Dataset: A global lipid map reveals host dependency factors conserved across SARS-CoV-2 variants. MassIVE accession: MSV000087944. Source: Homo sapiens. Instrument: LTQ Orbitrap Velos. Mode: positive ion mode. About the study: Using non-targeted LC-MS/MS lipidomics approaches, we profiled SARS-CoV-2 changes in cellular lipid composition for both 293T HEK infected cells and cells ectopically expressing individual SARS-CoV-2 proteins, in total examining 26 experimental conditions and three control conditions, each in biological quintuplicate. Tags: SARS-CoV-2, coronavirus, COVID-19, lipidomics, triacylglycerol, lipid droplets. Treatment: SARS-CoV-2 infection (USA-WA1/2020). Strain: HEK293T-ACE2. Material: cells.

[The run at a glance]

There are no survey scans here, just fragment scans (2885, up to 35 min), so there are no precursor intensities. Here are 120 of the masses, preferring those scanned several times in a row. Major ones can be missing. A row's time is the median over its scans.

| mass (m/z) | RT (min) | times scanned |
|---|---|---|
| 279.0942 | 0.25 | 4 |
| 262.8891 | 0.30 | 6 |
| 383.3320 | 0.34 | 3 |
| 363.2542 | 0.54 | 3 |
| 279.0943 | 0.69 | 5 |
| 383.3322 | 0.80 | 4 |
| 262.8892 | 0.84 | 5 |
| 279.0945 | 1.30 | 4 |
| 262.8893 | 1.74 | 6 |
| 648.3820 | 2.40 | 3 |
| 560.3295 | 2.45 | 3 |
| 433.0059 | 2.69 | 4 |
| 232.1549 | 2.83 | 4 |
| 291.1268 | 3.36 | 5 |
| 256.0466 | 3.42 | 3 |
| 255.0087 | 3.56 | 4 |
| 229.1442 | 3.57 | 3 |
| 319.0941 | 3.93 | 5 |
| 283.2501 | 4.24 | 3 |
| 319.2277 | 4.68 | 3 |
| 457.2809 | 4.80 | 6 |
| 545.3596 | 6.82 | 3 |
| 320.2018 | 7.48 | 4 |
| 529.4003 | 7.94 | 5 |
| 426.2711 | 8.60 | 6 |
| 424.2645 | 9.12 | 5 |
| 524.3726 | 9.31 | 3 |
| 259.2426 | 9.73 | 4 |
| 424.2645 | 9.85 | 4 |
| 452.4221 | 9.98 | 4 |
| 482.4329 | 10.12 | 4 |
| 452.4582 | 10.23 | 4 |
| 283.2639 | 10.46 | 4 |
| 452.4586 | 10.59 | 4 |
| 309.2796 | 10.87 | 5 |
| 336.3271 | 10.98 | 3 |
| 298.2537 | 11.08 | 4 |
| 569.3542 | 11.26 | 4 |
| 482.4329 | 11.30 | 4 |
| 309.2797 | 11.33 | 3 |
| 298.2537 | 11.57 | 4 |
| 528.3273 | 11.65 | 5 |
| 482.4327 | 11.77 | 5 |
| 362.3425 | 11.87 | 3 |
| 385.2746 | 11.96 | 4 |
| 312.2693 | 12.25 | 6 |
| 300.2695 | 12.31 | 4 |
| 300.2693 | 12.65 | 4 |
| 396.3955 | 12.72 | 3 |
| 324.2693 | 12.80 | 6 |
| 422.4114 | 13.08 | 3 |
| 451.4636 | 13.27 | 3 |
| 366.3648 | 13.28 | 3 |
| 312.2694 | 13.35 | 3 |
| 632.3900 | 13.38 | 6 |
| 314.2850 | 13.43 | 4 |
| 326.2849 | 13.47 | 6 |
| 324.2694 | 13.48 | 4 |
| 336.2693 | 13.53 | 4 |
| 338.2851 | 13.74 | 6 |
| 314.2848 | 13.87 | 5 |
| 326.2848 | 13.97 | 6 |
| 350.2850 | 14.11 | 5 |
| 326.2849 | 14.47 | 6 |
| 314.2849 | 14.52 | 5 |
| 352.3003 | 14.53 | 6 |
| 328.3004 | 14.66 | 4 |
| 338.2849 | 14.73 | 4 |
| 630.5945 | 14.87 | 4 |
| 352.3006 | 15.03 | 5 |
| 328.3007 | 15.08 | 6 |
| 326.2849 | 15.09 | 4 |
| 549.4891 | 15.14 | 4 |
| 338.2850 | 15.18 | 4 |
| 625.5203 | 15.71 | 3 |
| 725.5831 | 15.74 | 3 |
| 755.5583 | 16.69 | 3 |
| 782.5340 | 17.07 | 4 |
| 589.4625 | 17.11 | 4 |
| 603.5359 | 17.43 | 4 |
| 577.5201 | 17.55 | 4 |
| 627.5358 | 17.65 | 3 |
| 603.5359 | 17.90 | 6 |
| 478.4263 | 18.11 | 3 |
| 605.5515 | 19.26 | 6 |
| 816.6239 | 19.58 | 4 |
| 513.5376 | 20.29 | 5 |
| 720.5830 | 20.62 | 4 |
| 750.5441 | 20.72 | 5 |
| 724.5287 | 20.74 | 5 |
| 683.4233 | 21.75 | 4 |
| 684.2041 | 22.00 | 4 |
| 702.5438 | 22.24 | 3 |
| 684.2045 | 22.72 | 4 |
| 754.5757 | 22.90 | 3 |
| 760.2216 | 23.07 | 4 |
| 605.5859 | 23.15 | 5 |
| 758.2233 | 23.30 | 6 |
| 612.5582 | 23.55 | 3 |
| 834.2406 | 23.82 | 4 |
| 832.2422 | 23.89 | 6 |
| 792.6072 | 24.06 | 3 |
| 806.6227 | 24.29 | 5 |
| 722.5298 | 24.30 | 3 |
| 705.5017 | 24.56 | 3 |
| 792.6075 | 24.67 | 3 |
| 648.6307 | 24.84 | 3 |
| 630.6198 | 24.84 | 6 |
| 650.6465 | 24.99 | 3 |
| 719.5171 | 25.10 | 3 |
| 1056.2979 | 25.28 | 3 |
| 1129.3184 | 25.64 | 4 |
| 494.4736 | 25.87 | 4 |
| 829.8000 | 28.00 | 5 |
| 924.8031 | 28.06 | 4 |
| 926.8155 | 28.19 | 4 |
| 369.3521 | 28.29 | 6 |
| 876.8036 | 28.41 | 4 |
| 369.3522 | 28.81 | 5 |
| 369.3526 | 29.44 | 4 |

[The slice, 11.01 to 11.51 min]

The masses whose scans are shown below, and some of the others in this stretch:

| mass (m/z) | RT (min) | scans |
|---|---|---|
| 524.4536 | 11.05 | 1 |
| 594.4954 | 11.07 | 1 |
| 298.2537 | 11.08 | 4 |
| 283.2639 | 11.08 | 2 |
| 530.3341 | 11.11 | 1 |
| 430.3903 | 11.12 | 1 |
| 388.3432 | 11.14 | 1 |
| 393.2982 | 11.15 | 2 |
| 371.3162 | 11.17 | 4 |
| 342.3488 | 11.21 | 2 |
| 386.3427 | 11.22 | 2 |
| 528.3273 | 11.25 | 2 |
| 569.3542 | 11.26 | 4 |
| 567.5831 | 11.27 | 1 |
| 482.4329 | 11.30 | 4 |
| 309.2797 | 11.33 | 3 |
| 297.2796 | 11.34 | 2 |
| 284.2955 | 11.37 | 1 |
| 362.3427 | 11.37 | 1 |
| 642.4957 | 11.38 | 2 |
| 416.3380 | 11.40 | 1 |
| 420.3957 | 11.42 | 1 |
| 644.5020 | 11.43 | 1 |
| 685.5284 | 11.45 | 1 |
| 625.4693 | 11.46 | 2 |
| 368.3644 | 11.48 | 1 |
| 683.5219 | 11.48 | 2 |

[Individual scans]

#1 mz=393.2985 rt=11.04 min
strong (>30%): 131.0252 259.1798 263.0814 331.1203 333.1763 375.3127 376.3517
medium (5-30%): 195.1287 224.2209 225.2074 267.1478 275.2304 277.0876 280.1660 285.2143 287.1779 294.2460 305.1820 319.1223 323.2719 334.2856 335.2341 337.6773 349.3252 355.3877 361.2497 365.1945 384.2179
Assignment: Ion formula C22H42NaO4+; adduct and structure open. This ion alone may not settle the call. Some main peaks are unassigned, so the spectrum may be mixed.

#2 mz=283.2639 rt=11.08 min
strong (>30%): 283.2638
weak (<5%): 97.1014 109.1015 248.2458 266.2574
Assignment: Ion formula probably C18H35O2+.

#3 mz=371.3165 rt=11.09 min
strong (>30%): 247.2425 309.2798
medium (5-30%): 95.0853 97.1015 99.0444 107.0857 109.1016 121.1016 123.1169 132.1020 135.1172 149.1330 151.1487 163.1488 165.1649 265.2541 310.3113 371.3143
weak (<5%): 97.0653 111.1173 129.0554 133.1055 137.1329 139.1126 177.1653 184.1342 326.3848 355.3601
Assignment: Likely formula C22H42O4 ([M+H]+, ion C22H43O4+). Estimated probability 0.99.
Peak assignments:
- 95.0853: C7H11+
- 97.0653: C6H9O+
- 97.1015: C7H13+
- 99.0444: C5H7O2+
- 107.0857: C8H11+
- 109.1016: C8H13+
- 111.1173: C8H15+
- 121.1016: C9H13+
- 123.1169: C9H15+
- 135.1172: C10H15+
- 149.1330: C11H17+
- 151.1487: C11H19+
- 163.1488: C12H19+
- 165.1649: C12H21+
- 177.1653: C13H21+
- 265.2541: C18H33O+
- 309.2798: C20H37O2+
- 371.3143: precursor
Structure candidates for C22H42O4 [M+H]+, most likely first:
- 2-(2-hydroxyethoxy)ethyl (Z)-octadec-9-enoate, CCCCCCCCC=CCCCCCCCC(=O)OCCOCCO, p=0.48
- something else, p=0.52

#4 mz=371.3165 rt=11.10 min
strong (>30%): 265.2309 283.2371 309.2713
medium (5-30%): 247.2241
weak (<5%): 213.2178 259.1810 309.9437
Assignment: Ion formula probably C22H43O4+. A better scan would help confirm this. Some main peaks are unassigned, so the spectrum may be mixed.

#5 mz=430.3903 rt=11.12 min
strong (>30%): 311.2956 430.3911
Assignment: Ion formula C25H52NO4+; adduct and structure open. Estimated probability 0.98.
Peak assignments:
- 311.2956: C20H39O2+
- 430.3911: precursor

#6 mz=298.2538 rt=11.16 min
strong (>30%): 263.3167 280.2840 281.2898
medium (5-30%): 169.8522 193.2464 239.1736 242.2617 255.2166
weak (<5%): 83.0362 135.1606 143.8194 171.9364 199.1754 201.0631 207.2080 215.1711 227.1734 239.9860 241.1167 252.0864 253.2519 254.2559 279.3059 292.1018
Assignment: Ion formula probably C21H32N+. A better scan would help confirm this. Some main peaks are unassigned, so the spectrum may be mixed.

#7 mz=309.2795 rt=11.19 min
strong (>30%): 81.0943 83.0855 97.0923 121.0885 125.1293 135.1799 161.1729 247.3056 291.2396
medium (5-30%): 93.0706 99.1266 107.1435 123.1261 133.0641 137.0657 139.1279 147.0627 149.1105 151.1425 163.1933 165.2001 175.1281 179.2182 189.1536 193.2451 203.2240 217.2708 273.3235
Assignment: Ion formula probably C20H37O2+. Some main peaks are unassigned, so the spectrum may be mixed.

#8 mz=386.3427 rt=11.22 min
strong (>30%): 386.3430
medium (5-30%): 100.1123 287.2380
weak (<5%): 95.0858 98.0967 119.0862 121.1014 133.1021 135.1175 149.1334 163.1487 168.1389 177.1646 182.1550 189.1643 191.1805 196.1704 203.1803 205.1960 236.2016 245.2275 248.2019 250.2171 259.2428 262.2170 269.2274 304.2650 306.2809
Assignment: Likely formula C26H43NO ([M+H]+, ion C26H44NO+). Estimated probability 0.85.
Peak assignments:
- 95.0858: C7H11+
- 98.0967: C6H12N+
- 100.1123: C6H14N+
- 119.0862: C9H11+
- 121.1014: C9H13+
- 133.1021: C10H13+
- 135.1175: C10H15+
- 149.1334: C11H17+
- 163.1487: C12H19+
- 168.1389: C10H18NO+
- 177.1646: C13H21+
- 182.1550: C11H20NO+
- 189.1643: C14H21+
- 191.1805: C14H23+
- 196.1704: C12H22NO+
- 203.1803: C15H23+
- 205.1960: C15H25+
- 236.2016: C15H26NO+
- 245.2275: C18H29+
- 248.2019: C16H26NO+
- 250.2171: C16H28NO+
- 259.2428: C19H31+
- 262.2170: C17H28NO+
- 269.2274: C20H29+
- 287.2380: C20H31O+
- 304.2650: C20H34NO+
- 306.2809: C20H36NO+
- 386.3430: precursor

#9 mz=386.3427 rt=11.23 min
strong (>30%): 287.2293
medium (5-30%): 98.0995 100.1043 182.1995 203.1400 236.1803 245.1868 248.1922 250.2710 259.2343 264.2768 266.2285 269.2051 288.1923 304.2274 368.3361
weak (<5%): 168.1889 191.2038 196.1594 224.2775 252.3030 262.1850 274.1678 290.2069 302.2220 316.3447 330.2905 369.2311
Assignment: Ion formula C26H44NO+; adduct and structure open. A better scan would help confirm this. Some main peaks are unassigned, so the spectrum may be mixed.

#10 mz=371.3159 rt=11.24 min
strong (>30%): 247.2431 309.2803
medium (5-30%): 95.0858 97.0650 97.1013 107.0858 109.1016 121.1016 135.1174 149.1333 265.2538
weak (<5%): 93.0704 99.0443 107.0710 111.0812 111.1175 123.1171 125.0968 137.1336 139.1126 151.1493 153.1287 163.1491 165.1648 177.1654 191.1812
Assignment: Likely formula C22H42O4 ([M+H]+, ion C22H43O4+). Estimated probability 1.00. Likely class: Fatty Acyls.
Peak assignments:
- 95.0858: C7H11+
- 97.0650: C6H9O+
- 97.1013: C7H13+
- 99.0443: C5H7O2+
- 107.0858: C8H11+
- 109.1016: C8H13+
- 121.1016: C9H13+
- 123.1171: C9H15+
- 135.1174: C10H15+
- 149.1333: C11H17+
- 163.1491: C12H19+
- 265.2538: C18H33O+
- 309.2803: C20H37O2+
Structure candidates for C22H42O4 [M+H]+, most likely first:
- 2-(2-hydroxyethoxy)ethyl (Z)-octadec-9-enoate, CCCCCCCCC=CCCCCCCCC(=O)OCCOCCO, p=0.48
- something else, p=0.52

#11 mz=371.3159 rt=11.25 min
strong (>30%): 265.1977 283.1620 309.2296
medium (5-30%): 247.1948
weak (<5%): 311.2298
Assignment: Ion formula C22H43O4+; adduct and structure open. A better scan would help confirm this. Some main peaks are unassigned, so the spectrum may be mixed.

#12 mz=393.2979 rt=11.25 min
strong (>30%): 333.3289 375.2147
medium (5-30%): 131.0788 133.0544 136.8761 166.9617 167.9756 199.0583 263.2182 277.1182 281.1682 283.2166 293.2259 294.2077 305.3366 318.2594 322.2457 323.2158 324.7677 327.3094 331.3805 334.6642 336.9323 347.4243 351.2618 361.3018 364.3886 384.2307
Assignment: Ion formula C22H42NaO4+; adduct and structure open. This ion alone may not settle the call.

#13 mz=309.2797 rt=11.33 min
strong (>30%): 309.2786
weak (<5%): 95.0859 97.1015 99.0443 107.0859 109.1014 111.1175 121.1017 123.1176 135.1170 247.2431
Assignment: Ion formula C20H37O2+; adduct and structure open. Estimated probability 1.00.
Peak assignments:
- 95.0859: C7H11+
- 97.1015: C7H13+
- 99.0443: C5H7O2+
- 107.0859: C8H11+
- 109.1014: C8H13+
- 111.1175: C8H15+
- 121.1017: C9H13+
- 123.1176: C9H15+
- 135.1170: C10H15+
- 247.2431: C18H31+
- 309.2786: precursor

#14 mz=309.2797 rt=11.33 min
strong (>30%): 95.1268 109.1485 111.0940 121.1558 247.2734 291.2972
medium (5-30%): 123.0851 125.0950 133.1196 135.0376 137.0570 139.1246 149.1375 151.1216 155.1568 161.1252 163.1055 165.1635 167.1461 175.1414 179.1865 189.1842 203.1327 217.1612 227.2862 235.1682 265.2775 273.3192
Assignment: Ion formula probably C20H37O2+. Some main peaks are unassigned, so the spectrum may be mixed.

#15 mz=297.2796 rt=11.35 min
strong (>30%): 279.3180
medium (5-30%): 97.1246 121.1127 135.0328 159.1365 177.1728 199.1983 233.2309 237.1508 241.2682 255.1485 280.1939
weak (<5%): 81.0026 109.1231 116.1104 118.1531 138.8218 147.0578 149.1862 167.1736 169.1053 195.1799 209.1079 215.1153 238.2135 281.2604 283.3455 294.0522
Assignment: Ion formula probably C19H37O2+. A better scan would help confirm this. Some main peaks are unassigned, so the spectrum may be mixed.

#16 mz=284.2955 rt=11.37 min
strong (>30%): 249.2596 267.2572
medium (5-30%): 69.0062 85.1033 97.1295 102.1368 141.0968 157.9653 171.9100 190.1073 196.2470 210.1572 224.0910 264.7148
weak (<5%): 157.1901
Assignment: Ion formula C18H38NO+; adduct and structure open.

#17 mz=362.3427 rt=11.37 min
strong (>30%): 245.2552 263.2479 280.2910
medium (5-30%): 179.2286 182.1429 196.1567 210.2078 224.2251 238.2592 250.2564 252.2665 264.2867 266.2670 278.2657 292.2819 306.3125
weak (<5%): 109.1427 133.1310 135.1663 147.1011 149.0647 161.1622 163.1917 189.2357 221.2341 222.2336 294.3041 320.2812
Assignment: Ion formula probably C24H44NO+. A better scan would help confirm this. Some main peaks are unassigned, so the spectrum may be mixed.

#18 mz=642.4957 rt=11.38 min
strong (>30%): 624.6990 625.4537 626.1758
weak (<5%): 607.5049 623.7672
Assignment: Ion formula C36H68NO8+; adduct and structure open. A better scan would help confirm this. Some main peaks are unassigned, so the spectrum may be mixed.

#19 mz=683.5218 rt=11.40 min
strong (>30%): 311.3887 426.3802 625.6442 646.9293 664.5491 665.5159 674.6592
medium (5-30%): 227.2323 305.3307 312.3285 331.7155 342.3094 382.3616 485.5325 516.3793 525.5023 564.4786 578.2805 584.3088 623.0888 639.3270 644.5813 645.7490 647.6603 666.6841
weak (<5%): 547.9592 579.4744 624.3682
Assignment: Ion formula C38H71N2O8+; adduct and structure open. This ion alone may not settle the call. Some main peaks are unassigned, so the spectrum may be mixed.

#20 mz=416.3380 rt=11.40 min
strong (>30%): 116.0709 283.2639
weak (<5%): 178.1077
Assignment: Likely formula C23H45NO5 ([M+H]+, ion C23H46NO5+). Estimated probability 0.82.
Peak assignments:
- 116.0709: C5H10NO2+
- 178.1077: C7H16NO4+
- 283.2639: C18H35O2+

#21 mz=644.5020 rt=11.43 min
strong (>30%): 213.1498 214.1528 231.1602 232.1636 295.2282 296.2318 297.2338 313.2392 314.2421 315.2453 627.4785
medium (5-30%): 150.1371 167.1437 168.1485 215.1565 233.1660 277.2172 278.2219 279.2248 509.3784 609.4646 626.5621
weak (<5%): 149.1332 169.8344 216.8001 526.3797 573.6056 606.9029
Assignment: Ion formula probably C36H68NO8+. The selected precursor is its M+2 isotope peak.

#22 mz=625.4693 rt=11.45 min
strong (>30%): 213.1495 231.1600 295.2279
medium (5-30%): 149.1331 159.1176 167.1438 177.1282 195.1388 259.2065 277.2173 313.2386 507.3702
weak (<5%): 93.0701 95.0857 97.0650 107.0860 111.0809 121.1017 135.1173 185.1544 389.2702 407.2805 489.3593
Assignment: Ion formula probably C36H65O8+. Estimated probability 0.70.
Peak assignments:
- 149.1331: C11H17+
- 159.1176: C12H15+
- 167.1438: C11H19O+
- 177.1282: C12H17O+
- 195.1388: C12H19O2+
- 213.1495: C12H21O3+
- 231.1600: C12H23O4+
- 259.2065: C18H27O+
- 277.2173: C18H29O2+
- 295.2279: C18H31O3+
- 313.2386: C18H33O4+
- 507.3702: C30H51O6+

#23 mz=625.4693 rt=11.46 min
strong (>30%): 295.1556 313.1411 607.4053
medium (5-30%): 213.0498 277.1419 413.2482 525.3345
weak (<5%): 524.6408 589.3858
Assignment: Ion formula probably C36H65O8+. This ion alone may not settle the call. Some main peaks are unassigned, so the spectrum may be mixed.

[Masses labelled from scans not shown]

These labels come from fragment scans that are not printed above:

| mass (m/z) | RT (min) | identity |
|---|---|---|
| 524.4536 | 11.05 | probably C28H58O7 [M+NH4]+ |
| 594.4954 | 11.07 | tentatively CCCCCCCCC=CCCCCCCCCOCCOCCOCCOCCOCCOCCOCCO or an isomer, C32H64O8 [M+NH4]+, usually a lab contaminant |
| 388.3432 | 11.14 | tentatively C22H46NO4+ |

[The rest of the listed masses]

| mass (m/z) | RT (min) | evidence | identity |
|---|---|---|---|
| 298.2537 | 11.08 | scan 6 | tentatively C21H32N+ (the spectrum may be mixed) |
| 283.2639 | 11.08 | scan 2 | tentatively C18H35O2+ |
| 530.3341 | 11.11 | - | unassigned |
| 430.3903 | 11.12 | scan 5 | C25H52NO4+ |
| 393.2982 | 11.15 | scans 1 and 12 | probably C22H42NaO4+ (the spectrum may be mixed) |
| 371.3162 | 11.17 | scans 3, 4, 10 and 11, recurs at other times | probably C22H42O4 [M+H]+ (perhaps background, or a peak's tail) |
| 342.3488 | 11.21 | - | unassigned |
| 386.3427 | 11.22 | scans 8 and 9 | probably C26H43NO [M+H]+ |
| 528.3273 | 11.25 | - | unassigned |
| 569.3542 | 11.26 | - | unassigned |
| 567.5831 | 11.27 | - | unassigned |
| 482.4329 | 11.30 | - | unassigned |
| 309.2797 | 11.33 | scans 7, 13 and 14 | tentatively C20H37O2+ (the spectrum may be mixed) |
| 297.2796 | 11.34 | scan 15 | tentatively C19H37O2+ (the spectrum may be mixed) |
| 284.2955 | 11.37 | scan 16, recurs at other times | probably C18H38NO+ (perhaps background, or a peak's tail) |
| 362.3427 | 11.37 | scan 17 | tentatively C24H44NO+ (the spectrum may be mixed) |
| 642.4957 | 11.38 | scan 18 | probably C36H68NO8+ (the spectrum may be mixed) |
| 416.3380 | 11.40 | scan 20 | probably C23H45NO5 [M+H]+ |
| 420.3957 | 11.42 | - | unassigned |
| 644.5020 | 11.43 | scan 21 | perhaps an isotope peak of C36H68NO8+ |
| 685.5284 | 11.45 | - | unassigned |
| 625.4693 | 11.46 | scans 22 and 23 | tentatively C36H65O8+ |
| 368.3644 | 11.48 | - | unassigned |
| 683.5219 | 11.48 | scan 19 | probably C38H71N2O8+ (the spectrum may be mixed) |